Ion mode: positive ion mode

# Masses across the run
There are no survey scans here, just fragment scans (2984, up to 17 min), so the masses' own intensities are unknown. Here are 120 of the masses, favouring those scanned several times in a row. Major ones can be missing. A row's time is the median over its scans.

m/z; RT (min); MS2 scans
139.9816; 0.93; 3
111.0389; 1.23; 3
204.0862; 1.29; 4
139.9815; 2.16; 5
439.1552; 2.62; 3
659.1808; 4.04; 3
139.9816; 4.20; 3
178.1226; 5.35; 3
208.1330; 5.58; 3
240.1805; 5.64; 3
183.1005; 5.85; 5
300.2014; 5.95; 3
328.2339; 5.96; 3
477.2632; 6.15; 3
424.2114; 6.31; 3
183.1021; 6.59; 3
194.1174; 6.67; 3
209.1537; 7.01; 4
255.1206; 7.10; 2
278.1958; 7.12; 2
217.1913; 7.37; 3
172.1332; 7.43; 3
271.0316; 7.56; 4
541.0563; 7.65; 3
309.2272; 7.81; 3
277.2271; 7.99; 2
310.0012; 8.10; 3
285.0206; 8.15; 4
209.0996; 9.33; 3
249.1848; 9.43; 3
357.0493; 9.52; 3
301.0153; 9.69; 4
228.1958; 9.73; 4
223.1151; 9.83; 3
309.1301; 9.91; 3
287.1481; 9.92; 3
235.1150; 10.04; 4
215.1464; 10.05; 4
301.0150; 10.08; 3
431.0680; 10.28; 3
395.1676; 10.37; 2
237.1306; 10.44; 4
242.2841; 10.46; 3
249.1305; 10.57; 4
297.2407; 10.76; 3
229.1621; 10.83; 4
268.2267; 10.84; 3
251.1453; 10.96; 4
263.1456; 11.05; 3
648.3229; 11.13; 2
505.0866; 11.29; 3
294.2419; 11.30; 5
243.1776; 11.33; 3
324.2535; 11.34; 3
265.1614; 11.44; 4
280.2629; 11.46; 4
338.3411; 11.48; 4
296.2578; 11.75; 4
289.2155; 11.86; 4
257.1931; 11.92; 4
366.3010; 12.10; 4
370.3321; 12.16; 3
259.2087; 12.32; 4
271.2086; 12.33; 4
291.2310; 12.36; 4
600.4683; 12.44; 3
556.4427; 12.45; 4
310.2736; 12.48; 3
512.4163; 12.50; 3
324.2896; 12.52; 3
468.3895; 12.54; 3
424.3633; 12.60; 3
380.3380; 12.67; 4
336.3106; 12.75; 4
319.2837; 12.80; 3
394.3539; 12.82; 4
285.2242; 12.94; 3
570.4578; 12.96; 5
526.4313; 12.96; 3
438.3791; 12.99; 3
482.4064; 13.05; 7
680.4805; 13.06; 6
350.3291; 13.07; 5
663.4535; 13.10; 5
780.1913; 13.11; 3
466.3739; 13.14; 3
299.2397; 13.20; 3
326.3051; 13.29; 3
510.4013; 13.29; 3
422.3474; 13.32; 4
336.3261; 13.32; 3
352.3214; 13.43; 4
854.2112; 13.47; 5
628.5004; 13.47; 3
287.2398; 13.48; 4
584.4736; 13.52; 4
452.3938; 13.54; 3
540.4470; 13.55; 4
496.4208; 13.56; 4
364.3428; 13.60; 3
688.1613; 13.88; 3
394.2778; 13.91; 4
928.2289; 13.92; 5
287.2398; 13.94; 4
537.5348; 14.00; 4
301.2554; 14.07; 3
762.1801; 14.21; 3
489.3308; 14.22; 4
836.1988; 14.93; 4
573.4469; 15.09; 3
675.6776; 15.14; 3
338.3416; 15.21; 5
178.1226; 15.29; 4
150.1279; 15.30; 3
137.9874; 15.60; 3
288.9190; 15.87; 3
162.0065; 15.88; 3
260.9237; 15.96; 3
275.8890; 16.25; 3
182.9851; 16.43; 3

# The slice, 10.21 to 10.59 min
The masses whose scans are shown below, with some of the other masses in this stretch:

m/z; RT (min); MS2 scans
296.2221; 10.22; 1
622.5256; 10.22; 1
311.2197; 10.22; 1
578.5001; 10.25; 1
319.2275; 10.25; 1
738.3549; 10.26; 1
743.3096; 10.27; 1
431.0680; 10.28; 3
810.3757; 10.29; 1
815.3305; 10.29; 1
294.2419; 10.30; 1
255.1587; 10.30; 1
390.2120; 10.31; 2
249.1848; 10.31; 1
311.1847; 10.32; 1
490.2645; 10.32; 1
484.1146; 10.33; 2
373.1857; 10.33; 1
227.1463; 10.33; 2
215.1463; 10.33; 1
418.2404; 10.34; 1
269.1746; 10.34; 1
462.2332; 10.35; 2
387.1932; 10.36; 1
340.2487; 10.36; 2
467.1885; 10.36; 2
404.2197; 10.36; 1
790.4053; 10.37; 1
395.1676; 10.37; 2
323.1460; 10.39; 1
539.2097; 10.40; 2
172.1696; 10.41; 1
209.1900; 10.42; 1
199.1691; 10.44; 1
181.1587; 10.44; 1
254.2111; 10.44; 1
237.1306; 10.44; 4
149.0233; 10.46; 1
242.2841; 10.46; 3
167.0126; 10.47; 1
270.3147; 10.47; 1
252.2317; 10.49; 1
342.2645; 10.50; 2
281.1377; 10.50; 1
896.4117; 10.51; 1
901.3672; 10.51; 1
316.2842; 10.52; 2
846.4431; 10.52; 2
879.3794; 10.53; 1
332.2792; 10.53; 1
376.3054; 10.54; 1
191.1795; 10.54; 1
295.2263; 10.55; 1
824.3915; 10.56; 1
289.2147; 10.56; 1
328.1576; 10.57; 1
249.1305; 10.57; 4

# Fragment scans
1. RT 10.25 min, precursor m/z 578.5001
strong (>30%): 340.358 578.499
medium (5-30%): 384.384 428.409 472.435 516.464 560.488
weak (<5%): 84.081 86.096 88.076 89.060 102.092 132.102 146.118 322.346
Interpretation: Ranked ion formulas (unconfirmed): C32H68NO7+ 0.87. Top candidate: [M+H]+ of C32H67NO7. Assuming C32H68NO7+: peaks explained: 560.488 C32H66NO6+, 516.464 C30H62NO5+, 472.435 C28H58NO4+, 428.409 C26H54NO3+, 384.384 C24H50NO2+, 340.358 C22H46NO+, 146.118 C7H16NO2+, 102.092 C5H12NO+, 88.076 C4H10NO+, 86.096 C5H12N+. Mass differences fit H2O to 560.488.

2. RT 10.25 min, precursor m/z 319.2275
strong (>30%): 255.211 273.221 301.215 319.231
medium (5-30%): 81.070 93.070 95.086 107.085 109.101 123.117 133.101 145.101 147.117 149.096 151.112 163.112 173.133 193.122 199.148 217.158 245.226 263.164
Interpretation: The ion is C20H31O3+. Likely class: Prenol lipids.
Assigned peaks:
- 81.070 C6H9+
- 93.070 C7H9+
- 95.086 C7H11+
- 107.085 C8H11+
- 109.101 C8H13+
- 123.117 C9H15+
- 133.101 C10H13+
- 145.101 C11H13+
- 147.117 C11H15+
- 149.096 C10H13O+
- 151.112 C10H15O+
- 163.112 C11H15O+
- 173.133 C13H17+
- 193.122 C12H17O2+
- 199.148 C15H19+
- 217.158 C15H21O+
- 245.226 C18H29+ (C2H2O3 lost)
- 255.211 C19H27+ (CH2O2 + H2O lost)
- 263.164 C16H23O3+ (C4H8 lost)
- 273.221 C19H29O+ (CH2O2 lost)
- 301.215 C20H29O2+ (H2O lost)

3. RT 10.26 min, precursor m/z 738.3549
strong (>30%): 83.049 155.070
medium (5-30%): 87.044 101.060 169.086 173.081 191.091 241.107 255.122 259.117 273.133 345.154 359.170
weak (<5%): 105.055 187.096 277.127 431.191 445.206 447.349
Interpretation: C33H56NO17+; most likely C33H52O17 as [M+NH4]+. No structure assigned. Likely class: Carboxylic acids and derivatives.
Assigned peaks:
- 83.049 C5H7O+
- 87.044 C4H7O2+
- 101.060 C5H9O2+
- 155.070 C8H11O3+
- 169.086 C9H13O3+
- 173.081 C8H13O4+
- 191.091 C8H15O5+
- 241.107 C12H17O5+
- 255.122 C13H19O5+
- 259.117 C12H19O6+
- 273.133 C13H21O6+
- 345.154 C16H25O8+
- 359.170 C17H27O8+

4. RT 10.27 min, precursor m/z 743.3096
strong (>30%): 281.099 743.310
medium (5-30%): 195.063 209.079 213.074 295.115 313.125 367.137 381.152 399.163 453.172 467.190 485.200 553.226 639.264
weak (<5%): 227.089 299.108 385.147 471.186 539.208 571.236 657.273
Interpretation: Comes out with scan 3, and together they fit one molecule, C33H52O17, as [M+NH4]+ there and [M+Na]+ here. That would make the ion C33H52NaO17+.
Structure candidates for C33H52O17 [M+Na]+, most likely first:
- COC(=O)CC(C)OC(=O)CC(C)OC(=O)CC(C)OC(=O)CC(C)OC(=O)CC(C)OC(=O)CC(C)OC(=O)CC(C)OC(=O)CC(C)O (in silico) (0.16)
- not listed (0.84)
Assigned peaks:
- 195.063 C8H12NaO4+
- 209.079 C9H14NaO4+
- 213.074 C8H14NaO5+
- 227.089 C9H16NaO5+
- 281.099 C12H18NaO6+
- 295.115 C13H20NaO6+
- 299.108 C21H15O2+
- 313.125 C13H22NaO7+
- 385.147 C16H26NaO9+
- 453.172 C20H30NaO10+
- 539.208 C24H36NaO12+
- 743.310 C33H52NaO17+ (precursor)

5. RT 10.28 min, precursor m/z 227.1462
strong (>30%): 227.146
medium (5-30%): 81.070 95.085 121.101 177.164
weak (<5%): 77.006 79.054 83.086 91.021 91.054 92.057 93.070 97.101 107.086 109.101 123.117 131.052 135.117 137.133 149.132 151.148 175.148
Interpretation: C13H23OS+; most likely C13H22OS as [M+H]+. No structure assigned.
Assigned peaks:
- 77.006 C2H5OS+
- 79.054 C6H7+
- 81.070 C6H9+
- 83.086 C6H11+
- 91.021 C3H7OS+
- 91.054 C7H7+
- 93.070 C7H9+
- 95.085 C7H11+
- 97.101 C7H13+
- 107.086 C8H11+
- 109.101 C8H13+
- 121.101 C9H13+
- 123.117 C9H15+
- 131.052 C6H11OS+ (C7H12 lost)
- 135.117 C10H15+ (C3H8OS lost)
- 137.133 C10H17+ (C3H6OS lost)
- 149.132 C11H17+ (C2H6OS lost)
- 151.148 C11H19+ (C2H4OS lost)
- 175.148 C13H19+
- 177.164 C13H21+ (H2OS lost)
- 227.146 C13H23OS+ (precursor)

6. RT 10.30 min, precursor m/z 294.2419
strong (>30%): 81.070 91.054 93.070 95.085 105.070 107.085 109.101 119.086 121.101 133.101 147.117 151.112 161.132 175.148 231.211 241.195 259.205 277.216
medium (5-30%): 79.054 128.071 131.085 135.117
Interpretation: The ion is C18H32NO2+.
Assigned peaks:
- 79.054 C6H7+
- 81.070 C6H9+
- 91.054 C7H7+
- 93.070 C7H9+
- 95.085 C7H11+
- 105.070 C8H9+
- 107.085 C8H11+
- 109.101 C8H13+
- 119.086 C9H11+
- 121.101 C9H13+
- 128.071 C6H10NO2+
- 131.085 C10H11+
- 133.101 C10H13+
- 135.117 C10H15+
- 147.117 C11H15+
- 151.112 C10H15O+
- 161.132 C12H17+
- 175.148 C13H19+
- 231.211 C17H27+ (CH5NO2 lost)
- 241.195 C18H25+ (2 H2O + NH3 lost)
- 259.205 C18H27O+ (H2O + NH3 lost)
- 277.216 C18H29O2+ (NH3 lost)

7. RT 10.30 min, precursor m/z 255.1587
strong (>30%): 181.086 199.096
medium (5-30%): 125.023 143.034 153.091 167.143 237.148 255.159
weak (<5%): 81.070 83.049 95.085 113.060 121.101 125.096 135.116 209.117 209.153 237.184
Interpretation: The ion is C14H23O4+.
Assigned peaks:
- 125.023 C6H5O3+
- 125.096 C8H13O+
- 143.034 C6H7O4+
- 153.091 C9H13O2+
- 167.143 C11H19O+ (C3H4O3 lost)
- 181.086 C10H13O3+ (C4H10O lost)
- 199.096 C10H15O4+ (C4H8 lost)
- 209.117 C12H17O3+ (C2H6O lost)
- 237.148 C14H21O3+ (H2O lost)
- 255.159 C14H23O4+ (precursor)

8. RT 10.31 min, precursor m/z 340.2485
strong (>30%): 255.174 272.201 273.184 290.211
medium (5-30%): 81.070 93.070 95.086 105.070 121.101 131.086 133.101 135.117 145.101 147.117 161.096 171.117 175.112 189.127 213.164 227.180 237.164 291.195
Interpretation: The ion is C19H34NO4+.
Assigned peaks:
- 81.070 C6H9+
- 93.070 C7H9+
- 95.086 C7H11+
- 105.070 C8H9+
- 121.101 C9H13+
- 131.086 C10H11+
- 133.101 C10H13+
- 135.117 C10H15+
- 145.101 C11H13+
- 147.117 C11H15+
- 161.096 C11H13O+
- 171.117 C13H15+
- 175.112 C12H15O+
- 213.164 C16H21+
- 227.180 C17H23+
- 237.164 C18H21+
- 255.174 C18H23O+
- 272.201 C18H26NO+
- 273.184 C18H25O2+
- 290.211 C18H28NO2+
- 291.195 C18H27O3+

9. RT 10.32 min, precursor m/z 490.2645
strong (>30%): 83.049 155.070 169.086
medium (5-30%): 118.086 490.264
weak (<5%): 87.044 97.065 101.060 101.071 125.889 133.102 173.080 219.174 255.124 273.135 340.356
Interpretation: C23H40NO10+; most likely C23H36O10 as [M+NH4]+. No structure assigned.
Assigned peaks:
- 83.049 C5H7O+
- 155.070 C8H11O3+
- 169.086 C9H13O3+
- 219.174 C15H23O+
- 255.124 C13H19O5+
- 490.264 C23H40NO10+ (precursor)

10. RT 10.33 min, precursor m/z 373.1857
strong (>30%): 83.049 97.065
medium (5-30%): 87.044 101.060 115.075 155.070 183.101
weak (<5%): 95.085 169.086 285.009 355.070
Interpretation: The ion is C18H29O8+. Another ion of the same compound would help confirm this.
Assigned peaks:
- 83.049 C5H7O+
- 87.044 C4H7O2+
- 97.065 C6H9O+
- 101.060 C5H9O2+
- 115.075 C6H11O2+
- 155.070 C8H11O3+
- 169.086 C9H13O3+
- 183.101 C10H15O3+

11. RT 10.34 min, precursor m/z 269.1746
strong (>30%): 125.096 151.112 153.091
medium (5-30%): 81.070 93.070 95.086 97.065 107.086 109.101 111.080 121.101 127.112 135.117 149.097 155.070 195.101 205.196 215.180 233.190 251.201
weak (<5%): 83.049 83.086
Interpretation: The ion is C15H25O4+.
Assigned peaks:
- 81.070 C6H9+
- 83.049 C5H7O+
- 83.086 C6H11+
- 93.070 C7H9+
- 95.086 C7H11+
- 97.065 C6H9O+
- 107.086 C8H11+
- 109.101 C8H13+
- 111.080 C7H11O+
- 121.101 C9H13+
- 125.096 C8H13O+
- 127.112 C8H15O+
- 135.117 C10H15+
- 149.097 C10H13O+
- 151.112 C10H15O+
- 153.091 C9H13O2+
- 155.070 C8H11O3+
- 195.101 C11H15O3+ (C4H10O lost)

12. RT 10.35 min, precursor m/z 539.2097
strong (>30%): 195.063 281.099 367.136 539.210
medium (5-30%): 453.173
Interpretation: The ion is C24H36NaO12+.
Assigned peaks:
- 195.063 C8H12NaO4+
- 281.099 C12H18NaO6+
- 539.210 C24H36NaO12+ (precursor)

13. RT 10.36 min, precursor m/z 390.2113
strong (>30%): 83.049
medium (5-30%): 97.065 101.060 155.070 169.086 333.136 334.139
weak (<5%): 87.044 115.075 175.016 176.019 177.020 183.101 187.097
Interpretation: C18H32NO8+; most likely C18H28O8 as [M+NH4]+. No structure assigned. Likely class: Carboxylic acids and derivatives.
Assigned peaks:
- 83.049 C5H7O+
- 87.044 C4H7O2+
- 97.065 C6H9O+
- 101.060 C5H9O2+
- 115.075 C6H11O2+
- 155.070 C8H11O3+
- 169.086 C9H13O3+

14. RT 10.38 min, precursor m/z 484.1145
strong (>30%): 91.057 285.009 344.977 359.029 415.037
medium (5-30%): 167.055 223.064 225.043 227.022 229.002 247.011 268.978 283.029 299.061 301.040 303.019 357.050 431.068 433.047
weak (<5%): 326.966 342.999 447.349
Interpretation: Likely siloxane background ion.

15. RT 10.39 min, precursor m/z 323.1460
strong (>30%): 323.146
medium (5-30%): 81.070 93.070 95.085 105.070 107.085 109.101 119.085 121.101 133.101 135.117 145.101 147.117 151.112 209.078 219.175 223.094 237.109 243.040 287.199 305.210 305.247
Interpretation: Ion formula probably C15H24NaO6+.
Assigned peaks:
- 81.070 C6H9+
- 93.070 C7H9+
- 95.085 C7H11+
- 105.070 C8H9+
- 107.085 C8H11+
- 109.101 C8H13+
- 119.085 C9H11+
- 121.101 C9H13+
- 133.101 C10H13+
- 135.117 C10H15+
- 145.101 C11H13+
- 147.117 C11H15+
- 151.112 C10H15O+
- 209.078 C9H14NaO4+
- 223.094 C10H16NaO4+
- 237.109 C11H18NaO4+ (C4H6O2 lost)
- 323.146 C15H24NaO6+ (precursor)

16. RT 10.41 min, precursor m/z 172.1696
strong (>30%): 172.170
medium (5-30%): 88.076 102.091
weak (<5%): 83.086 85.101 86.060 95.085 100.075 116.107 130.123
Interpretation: C10H22NO+; most likely C10H21NO as [M+H]+. No structure assigned.
Structure candidates for C10H21NO [M+H]+, most likely first:
- Decanamide, CCCCCCCCCC(N)=O (0.20)
- not listed (0.80)
Assigned peaks:
- 85.101 C6H13+ (C4H9NO lost)
- 88.076 C4H10NO+ (C6H12 lost)
- 102.091 C5H12NO+ (C5H10 lost)
- 116.107 C6H14NO+ (C4H8 lost)
- 172.170 C10H22NO+ (precursor)

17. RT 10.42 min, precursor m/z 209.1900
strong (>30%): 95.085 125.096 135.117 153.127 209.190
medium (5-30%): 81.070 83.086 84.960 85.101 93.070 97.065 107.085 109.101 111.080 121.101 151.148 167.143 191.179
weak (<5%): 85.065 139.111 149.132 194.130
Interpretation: The ion is C14H25O+.
Assigned peaks:
- 81.070 C6H9+
- 83.086 C6H11+
- 85.065 C5H9O+
- 85.101 C6H13+
- 93.070 C7H9+
- 95.085 C7H11+
- 97.065 C6H9O+
- 107.085 C8H11+
- 109.101 C8H13+
- 111.080 C7H11O+ (C7H14 lost)
- 121.101 C9H13+ (C5H12O lost)
- 125.096 C8H13O+ (C6H12 lost)
- 135.117 C10H15+ (C4H10O lost)
- 139.111 C9H15O+ (C5H10 lost)
- 149.132 C11H17+ (C3H8O lost)
- 151.148 C11H19+ (C3H6O lost)
- 153.127 C10H17O+ (C4H8 lost)
- 167.143 C11H19O+ (C3H6 lost)
- 191.179 C14H23+ (H2O lost)
- 209.190 C14H25O+ (precursor)

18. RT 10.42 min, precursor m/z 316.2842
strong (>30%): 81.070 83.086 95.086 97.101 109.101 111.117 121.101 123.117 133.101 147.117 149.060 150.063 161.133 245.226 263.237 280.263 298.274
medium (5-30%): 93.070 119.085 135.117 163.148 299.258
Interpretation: The ion is C18H38NO3+.
Assigned peaks:
- 81.070 C6H9+
- 83.086 C6H11+
- 93.070 C7H9+
- 95.086 C7H11+
- 97.101 C7H13+
- 109.101 C8H13+
- 111.117 C8H15+
- 119.085 C9H11+
- 121.101 C9H13+
- 123.117 C9H15+
- 133.101 C10H13+
- 135.117 C10H15+
- 147.117 C11H15+
- 161.133 C12H17+
- 163.148 C12H19+
- 245.226 C18H29+
- 263.237 C18H31O+ (2 H2O + NH3 lost)
- 280.263 C18H34NO+ (2 H2O lost)
- 298.274 C18H36NO2+ (H2O lost)
- 299.258 C18H35O3+ (NH3 lost)

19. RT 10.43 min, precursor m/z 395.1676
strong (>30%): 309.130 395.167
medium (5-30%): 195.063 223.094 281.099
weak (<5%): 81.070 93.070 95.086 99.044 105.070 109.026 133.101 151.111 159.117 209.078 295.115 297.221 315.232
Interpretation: Comes out with scan 13, and together they fit one molecule, C18H28O8, as [M+NH4]+ there and [M+Na]+ here. The ion is then C18H28NaO8+.
Structure candidates for C18H28O8 [M+Na]+, most likely first:
- CC1CCCC(=O)OC(C)CC(=O)OC(C)CC(=O)OC(C)CC(=O)O1 (in silico) (0.15)
- not listed (0.85)
Assigned peaks:
- 81.070 C6H9+
- 95.086 C7H11+
- 195.063 C8H12NaO4+
- 223.094 C10H16NaO4+
- 281.099 C12H18NaO6+
- 295.115 C13H20NaO6+
- 309.130 C14H22NaO6+ (C4H6O2 lost)
- 395.167 C18H28NaO8+ (precursor)

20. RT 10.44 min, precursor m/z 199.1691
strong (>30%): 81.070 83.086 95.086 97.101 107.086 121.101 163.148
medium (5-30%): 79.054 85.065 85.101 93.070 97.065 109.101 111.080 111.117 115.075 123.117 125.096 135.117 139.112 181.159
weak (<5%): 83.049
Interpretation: [M+H]+ of C12H22O2; best candidate, uncertain: 5-Dodecanolide, CCCCCCCC1CCCC(=O)O1.
Structure candidates for C12H22O2 [M+H]+, most likely first:
- 5-Dodecanolide, CCCCCCCC1CCCC(=O)O1 (0.70)
- gamma-Dodecalactone, CCCCCCCCC1CCC(=O)O1 (0.05)
- 7-Hexyloxepan-2-one, CCCCCCC1CCCCC(=O)O1 (0.05)
- not listed (0.20)
Assigned peaks:
- 79.054 C6H7+
- 81.070 C6H9+
- 83.049 C5H7O+
- 83.086 C6H11+
- 85.065 C5H9O+
- 85.101 C6H13+
- 93.070 C7H9+
- 95.086 C7H11+
- 97.065 C6H9O+
- 97.101 C7H13+
- 107.086 C8H11+
- 109.101 C8H13+ (C4H10O2 lost)
- 111.080 C7H11O+ (C5H12O lost)
- 111.117 C8H15+ (C4H8O2 lost)
- 115.075 C6H11O2+ (C6H12 lost)
- 121.101 C9H13+
- 123.117 C9H15+ (C3H8O2 lost)
- 125.096 C8H13O+ (C4H10O lost)
- 135.117 C10H15+
- 139.112 C9H15O+ (C3H8O lost)
- 163.148 C12H19+ (2 H2O lost)
- 181.159 C12H21O+ (H2O lost)

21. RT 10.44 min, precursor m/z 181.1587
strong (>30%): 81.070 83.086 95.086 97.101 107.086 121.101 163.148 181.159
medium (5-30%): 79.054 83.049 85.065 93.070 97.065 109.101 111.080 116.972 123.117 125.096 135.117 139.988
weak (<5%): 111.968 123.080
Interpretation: Appears at about the same time as scan 20, and the two masses fit one molecule, C12H22O2, as [M+H]+ there and [M+H-H2O]+ here. So this ion is probably C12H21O+.
Assigned peaks:
- 79.054 C6H7+
- 81.070 C6H9+
- 83.049 C5H7O+ (C7H14 lost)
- 83.086 C6H11+ (C6H10O lost)
- 85.065 C5H9O+ (C7H12 lost)
- 93.070 C7H9+ (C5H12O lost)
- 95.086 C7H11+ (C5H10O lost)
- 97.065 C6H9O+ (C6H12 lost)
- 97.101 C7H13+ (C5H8O lost)
- 107.086 C8H11+ (C4H10O lost)
- 109.101 C8H13+ (C4H8O lost)
- 111.080 C7H11O+ (C5H10 lost)
- 121.101 C9H13+ (C3H8O lost)
- 123.080 C8H11O+ (C4H10 lost)
- 123.117 C9H15+ (C3H6O lost)
- 125.096 C8H13O+ (C4H8 lost)
- 135.117 C10H15+ (C2H6O lost)
- 163.148 C12H19+ (H2O lost)
- 181.159 C12H21O+ (precursor)

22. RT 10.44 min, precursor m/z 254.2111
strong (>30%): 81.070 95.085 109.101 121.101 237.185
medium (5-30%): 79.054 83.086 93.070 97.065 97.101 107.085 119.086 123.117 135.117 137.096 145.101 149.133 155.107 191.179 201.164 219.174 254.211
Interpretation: The ion is C15H28NO2+.
Assigned peaks:
- 79.054 C6H7+
- 81.070 C6H9+
- 83.086 C6H11+
- 93.070 C7H9+
- 95.085 C7H11+
- 97.065 C6H9O+
- 97.101 C7H13+
- 107.085 C8H11+
- 109.101 C8H13+
- 119.086 C9H11+
- 121.101 C9H13+
- 123.117 C9H15+
- 135.117 C10H15+
- 137.096 C9H13O+
- 149.133 C11H17+
- 155.107 C9H15O2+ (C6H13N lost)
- 191.179 C14H23+ (CH5NO2 lost)
- 201.164 C15H21+ (2 H2O + NH3 lost)
- 219.174 C15H23O+ (H2O + NH3 lost)
- 237.185 C15H25O2+ (NH3 lost)
- 254.211 C15H28NO2+ (precursor)

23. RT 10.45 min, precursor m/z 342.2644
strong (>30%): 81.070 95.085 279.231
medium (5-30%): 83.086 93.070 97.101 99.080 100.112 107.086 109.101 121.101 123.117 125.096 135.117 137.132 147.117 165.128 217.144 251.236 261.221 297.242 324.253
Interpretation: The ion is C19H36NO4+.
Assigned peaks:
- 81.070 C6H9+
- 83.086 C6H11+
- 93.070 C7H9+
- 95.085 C7H11+
- 97.101 C7H13+
- 99.080 C6H11O+
- 100.112 C6H14N+
- 107.086 C8H11+
- 109.101 C8H13+
- 121.101 C9H13+
- 123.117 C9H15+
- 125.096 C8H13O+
- 135.117 C10H15+
- 137.132 C10H17+
- 147.117 C11H15+
- 165.128 C11H17O+
- 217.144 C11H21O4+
- 251.236 C17H31O+ (C2H5NO3 lost)
- 261.221 C18H29O+
- 279.231 C18H31O2+ (CH5NO2 lost)
- 297.242 C18H33O3+ (CH3NO lost)
- 324.253 C19H34NO3+ (H2O lost)

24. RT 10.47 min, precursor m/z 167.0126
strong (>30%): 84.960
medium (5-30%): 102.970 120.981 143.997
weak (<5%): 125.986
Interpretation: Likely inorganic or metal-containing ion.

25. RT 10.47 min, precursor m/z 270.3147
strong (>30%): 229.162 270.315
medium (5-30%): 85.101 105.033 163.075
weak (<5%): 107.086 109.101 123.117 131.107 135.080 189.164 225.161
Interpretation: Ion formula probably C18H40N+.

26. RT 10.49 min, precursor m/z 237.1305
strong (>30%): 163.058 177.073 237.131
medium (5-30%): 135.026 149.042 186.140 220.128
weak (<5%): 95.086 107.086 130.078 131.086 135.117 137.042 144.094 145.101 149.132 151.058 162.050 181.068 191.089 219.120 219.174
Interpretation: The ion is C14H21OS+.
Assigned peaks:
- 95.086 C7H11+
- 107.086 C8H11+
- 131.086 C10H11+
- 135.026 C8H7S+
- 135.117 C10H15+
- 137.042 C8H9S+
- 145.101 C11H13+ (C3H8OS lost)
- 149.042 C9H9S+ (C5H12O lost)
- 149.132 C11H17+ (C3H4OS lost)
- 151.058 C9H11S+ (C5H10O lost)
- 163.058 C10H11S+ (C4H10O lost)
- 177.073 C11H13S+ (C3H8O lost)
- 181.068 C10H13OS+ (C4H8 lost)
- 186.140 C14H18+•
- 191.089 C12H15S+ (C2H6O lost)
- 219.120 C14H19S+ (H2O lost)
- 220.128 C14H20S+•
- 237.131 C14H21OS+ (precursor)

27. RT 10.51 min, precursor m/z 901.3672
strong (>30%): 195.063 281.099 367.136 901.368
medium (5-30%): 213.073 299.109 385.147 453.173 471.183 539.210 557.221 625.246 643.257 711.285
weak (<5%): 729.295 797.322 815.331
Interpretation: Likely CC(O)CC(=O)OC(C)CC(=O)OC(C)CC(=O)OC(C)CC(=O)OC(C)CC(=O)OC(C)CC(=O)OC(C)CC(=O)OC(C)CC(=O)OC(C)CC(=O)OC(C)CC(=O)O (C40H62O21, [M+Na]+). Likely class: Carboxylic acids and derivatives.
Structure candidates for C40H62O21 [M+Na]+, most likely first:
- CC(O)CC(=O)OC(C)CC(=O)OC(C)CC(=O)OC(C)CC(=O)OC(C)CC(=O)OC(C)CC(=O)OC(C)CC(=O)OC(C)CC(=O)OC(C)CC(=O)OC(C)CC(=O)O (0.77)
- not listed (0.23)
Assigned peaks:
- 195.063 C8H12NaO4+
- 213.073 C8H14NaO5+
- 281.099 C12H18NaO6+
- 299.109 C12H20NaO7+
- 385.147 C16H26NaO9+
- 901.368 C40H62NaO21+ (precursor)

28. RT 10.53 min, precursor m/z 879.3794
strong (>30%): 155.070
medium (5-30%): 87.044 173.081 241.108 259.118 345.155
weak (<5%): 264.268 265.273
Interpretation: Comes out with scan 27, and the two masses fit one molecule, C40H62O21, as [M+Na]+ there and [M+H]+ here. [M+H]+ of C40H62O21; best candidate, uncertain: CC(O)CC(=O)OC(C)CC(=O)OC(C)CC(=O)OC(C)CC(=O)OC(C)CC(=O)OC(C)CC(=O)OC(C)CC(=O)OC(C)CC(=O)OC(C)CC(=O)OC(C)CC(=O)O. Likely class: Carboxylic acids and derivatives.
Structure candidates for C40H62O21 [M+H]+, most likely first:
- CC(O)CC(=O)OC(C)CC(=O)OC(C)CC(=O)OC(C)CC(=O)OC(C)CC(=O)OC(C)CC(=O)OC(C)CC(=O)OC(C)CC(=O)OC(C)CC(=O)OC(C)CC(=O)O (0.63)
- not listed (0.37)
Assigned peaks:
- 87.044 C4H7O2+
- 155.070 C8H11O3+
- 173.081 C8H13O4+
- 241.108 C12H17O5+
- 259.118 C12H19O6+
- 345.155 C16H25O8+

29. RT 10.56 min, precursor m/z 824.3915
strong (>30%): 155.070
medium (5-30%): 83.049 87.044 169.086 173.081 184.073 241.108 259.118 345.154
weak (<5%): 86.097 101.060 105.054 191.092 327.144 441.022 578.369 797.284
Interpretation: C37H62NO19+; most likely C37H58O19 as [M+NH4]+. No structure assigned.
Structure candidates for C37H58O19 [M+NH4]+, most likely first:
- COC(=O)CC(C)OC(=O)CC(C)OC(=O)CC(C)OC(=O)CC(C)OC(=O)CC(C)OC(=O)CC(C)OC(=O)CC(C)OC(=O)CC(C)OC(=O)CC(C)O (in silico) (0.11)
- not listed (0.89)
Assigned peaks:
- 83.049 C5H7O+
- 87.044 C4H7O2+
- 101.060 C5H9O2+
- 155.070 C8H11O3+
- 169.086 C9H13O3+
- 173.081 C8H13O4+
- 241.108 C12H17O5+
- 259.118 C12H19O6+
- 345.154 C16H25O8+

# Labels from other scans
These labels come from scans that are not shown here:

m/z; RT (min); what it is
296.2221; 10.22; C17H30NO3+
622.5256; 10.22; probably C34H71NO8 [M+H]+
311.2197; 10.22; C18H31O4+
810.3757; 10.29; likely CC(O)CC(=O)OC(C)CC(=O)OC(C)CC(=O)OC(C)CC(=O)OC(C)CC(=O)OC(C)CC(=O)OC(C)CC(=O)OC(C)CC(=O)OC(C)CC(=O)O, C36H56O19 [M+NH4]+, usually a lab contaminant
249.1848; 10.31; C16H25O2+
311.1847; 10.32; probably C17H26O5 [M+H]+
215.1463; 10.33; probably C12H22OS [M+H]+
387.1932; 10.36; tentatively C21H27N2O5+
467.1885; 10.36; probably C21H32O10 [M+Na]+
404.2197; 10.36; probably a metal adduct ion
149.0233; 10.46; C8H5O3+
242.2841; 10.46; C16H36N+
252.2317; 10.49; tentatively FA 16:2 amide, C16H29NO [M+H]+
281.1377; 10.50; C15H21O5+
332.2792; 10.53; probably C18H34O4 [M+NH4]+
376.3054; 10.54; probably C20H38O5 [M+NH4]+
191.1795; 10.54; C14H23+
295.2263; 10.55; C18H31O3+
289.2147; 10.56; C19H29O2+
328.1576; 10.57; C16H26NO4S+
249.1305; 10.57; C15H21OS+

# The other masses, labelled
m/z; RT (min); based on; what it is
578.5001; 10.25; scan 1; not assigned
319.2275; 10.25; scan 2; C20H31O3+
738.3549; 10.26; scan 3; probably C33H52O17 [M+NH4]+
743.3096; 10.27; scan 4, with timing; probably [M+Na]+ of the molecule that gives 738.3549 (C33H52O17)
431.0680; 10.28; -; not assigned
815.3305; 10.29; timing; probably [M+Na]+ of the molecule that gives 810.3757 (C36H56O19), usually a lab contaminant
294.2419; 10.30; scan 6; C18H32NO2+
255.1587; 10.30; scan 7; C14H23O4+
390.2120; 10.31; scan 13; probably C18H28O8 [M+NH4]+
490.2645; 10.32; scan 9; probably C23H36O10 [M+NH4]+
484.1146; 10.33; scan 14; probably a siloxane background ion
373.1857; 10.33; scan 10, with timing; probably [M+H]+ of the molecule that gives 390.2120 (C18H28O8)
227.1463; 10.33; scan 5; probably C13H22OS [M+H]+
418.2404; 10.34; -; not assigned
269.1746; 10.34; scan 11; C15H25O4+
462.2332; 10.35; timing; probably [M+NH4]+ of the molecule that gives 467.1885 (C21H32O10)
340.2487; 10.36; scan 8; C19H34NO4+
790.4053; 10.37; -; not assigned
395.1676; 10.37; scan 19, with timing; probably [M+Na]+ of the molecule that gives 390.2120 (C18H28O8)
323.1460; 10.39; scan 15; tentatively C15H24NaO6+
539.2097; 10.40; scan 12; C24H36NaO12+
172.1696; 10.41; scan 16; probably C10H21NO [M+H]+
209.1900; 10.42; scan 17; C14H25O+
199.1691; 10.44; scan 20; tentatively 5-Dodecanolide, C12H22O2 [M+H]+
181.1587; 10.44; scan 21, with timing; probably [M+H-H2O]+ of the molecule that gives 199.1691 (tentatively 5-Dodecanolide)
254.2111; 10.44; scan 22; C15H28NO2+
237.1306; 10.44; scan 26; C14H21OS+
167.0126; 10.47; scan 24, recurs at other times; probably an inorganic or metal-containing ion (perhaps background, or a peak's tail)
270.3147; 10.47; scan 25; tentatively C18H40N+
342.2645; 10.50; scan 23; C19H36NO4+
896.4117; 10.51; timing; probably [M+NH4]+ of the molecule that gives 901.3672 (C40H62O21)
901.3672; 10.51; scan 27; likely CC(O)CC(=O)OC(C)CC(=O)OC(C)CC(=O)OC(C)CC(=O)OC(C)CC(=O)OC(C)CC(=O)OC(C)CC(=O)OC(C)CC(=O)OC(C)CC(=O)OC(C)CC(=O)O, C40H62O21 [M+Na]+
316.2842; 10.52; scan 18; C18H38NO3+
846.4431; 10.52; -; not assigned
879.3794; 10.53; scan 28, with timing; probably [M+H]+ of the molecule that gives 901.3672 (C40H62O21)
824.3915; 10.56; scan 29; probably C37H58O19 [M+NH4]+

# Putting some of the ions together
- At 10.26 min, 2 masses probably come from one molecule, C33H52O17: 738.3549 [M+NH4]+ and 743.3096 [M+Na]+.
- At 10.29 min, 2 masses probably come from one molecule, likely CC(O)CC(=O)OC(C)CC(=O)OC(C)CC(=O)OC(C)CC(=O)OC(C)CC(=O)OC(C)CC(=O)OC(C)CC(=O)OC(C)CC(=O)OC(C)CC(=O)O (C36H56O19), usually a lab contaminant: 810.3757 [M+NH4]+ and 815.3305 [M+Na]+.
- At 10.31 min, 3 masses probably come from one molecule, C18H28O8: 390.2120 [M+NH4]+, 373.1857 [M+H]+ and 395.1676 [M+Na]+.
- At 10.36 min, 2 masses probably come from one molecule, C21H32O10: 467.1885 [M+Na]+ and 462.2332 [M+NH4]+.
- At 10.44 min, 2 masses probably come from one molecule, tentatively 5-Dodecanolide (C12H22O2): 199.1691 [M+H]+ and 181.1587 [M+H-H2O]+.
- At 10.51 min, 3 masses probably come from one molecule, likely CC(O)CC(=O)OC(C)CC(=O)OC(C)CC(=O)OC(C)CC(=O)OC(C)CC(=O)OC(C)CC(=O)OC(C)CC(=O)OC(C)CC(=O)OC(C)CC(=O)OC(C)CC(=O)O (C40H62O21): 901.3672 [M+Na]+, 879.3794 [M+H]+ and 896.4117 [M+NH4]+.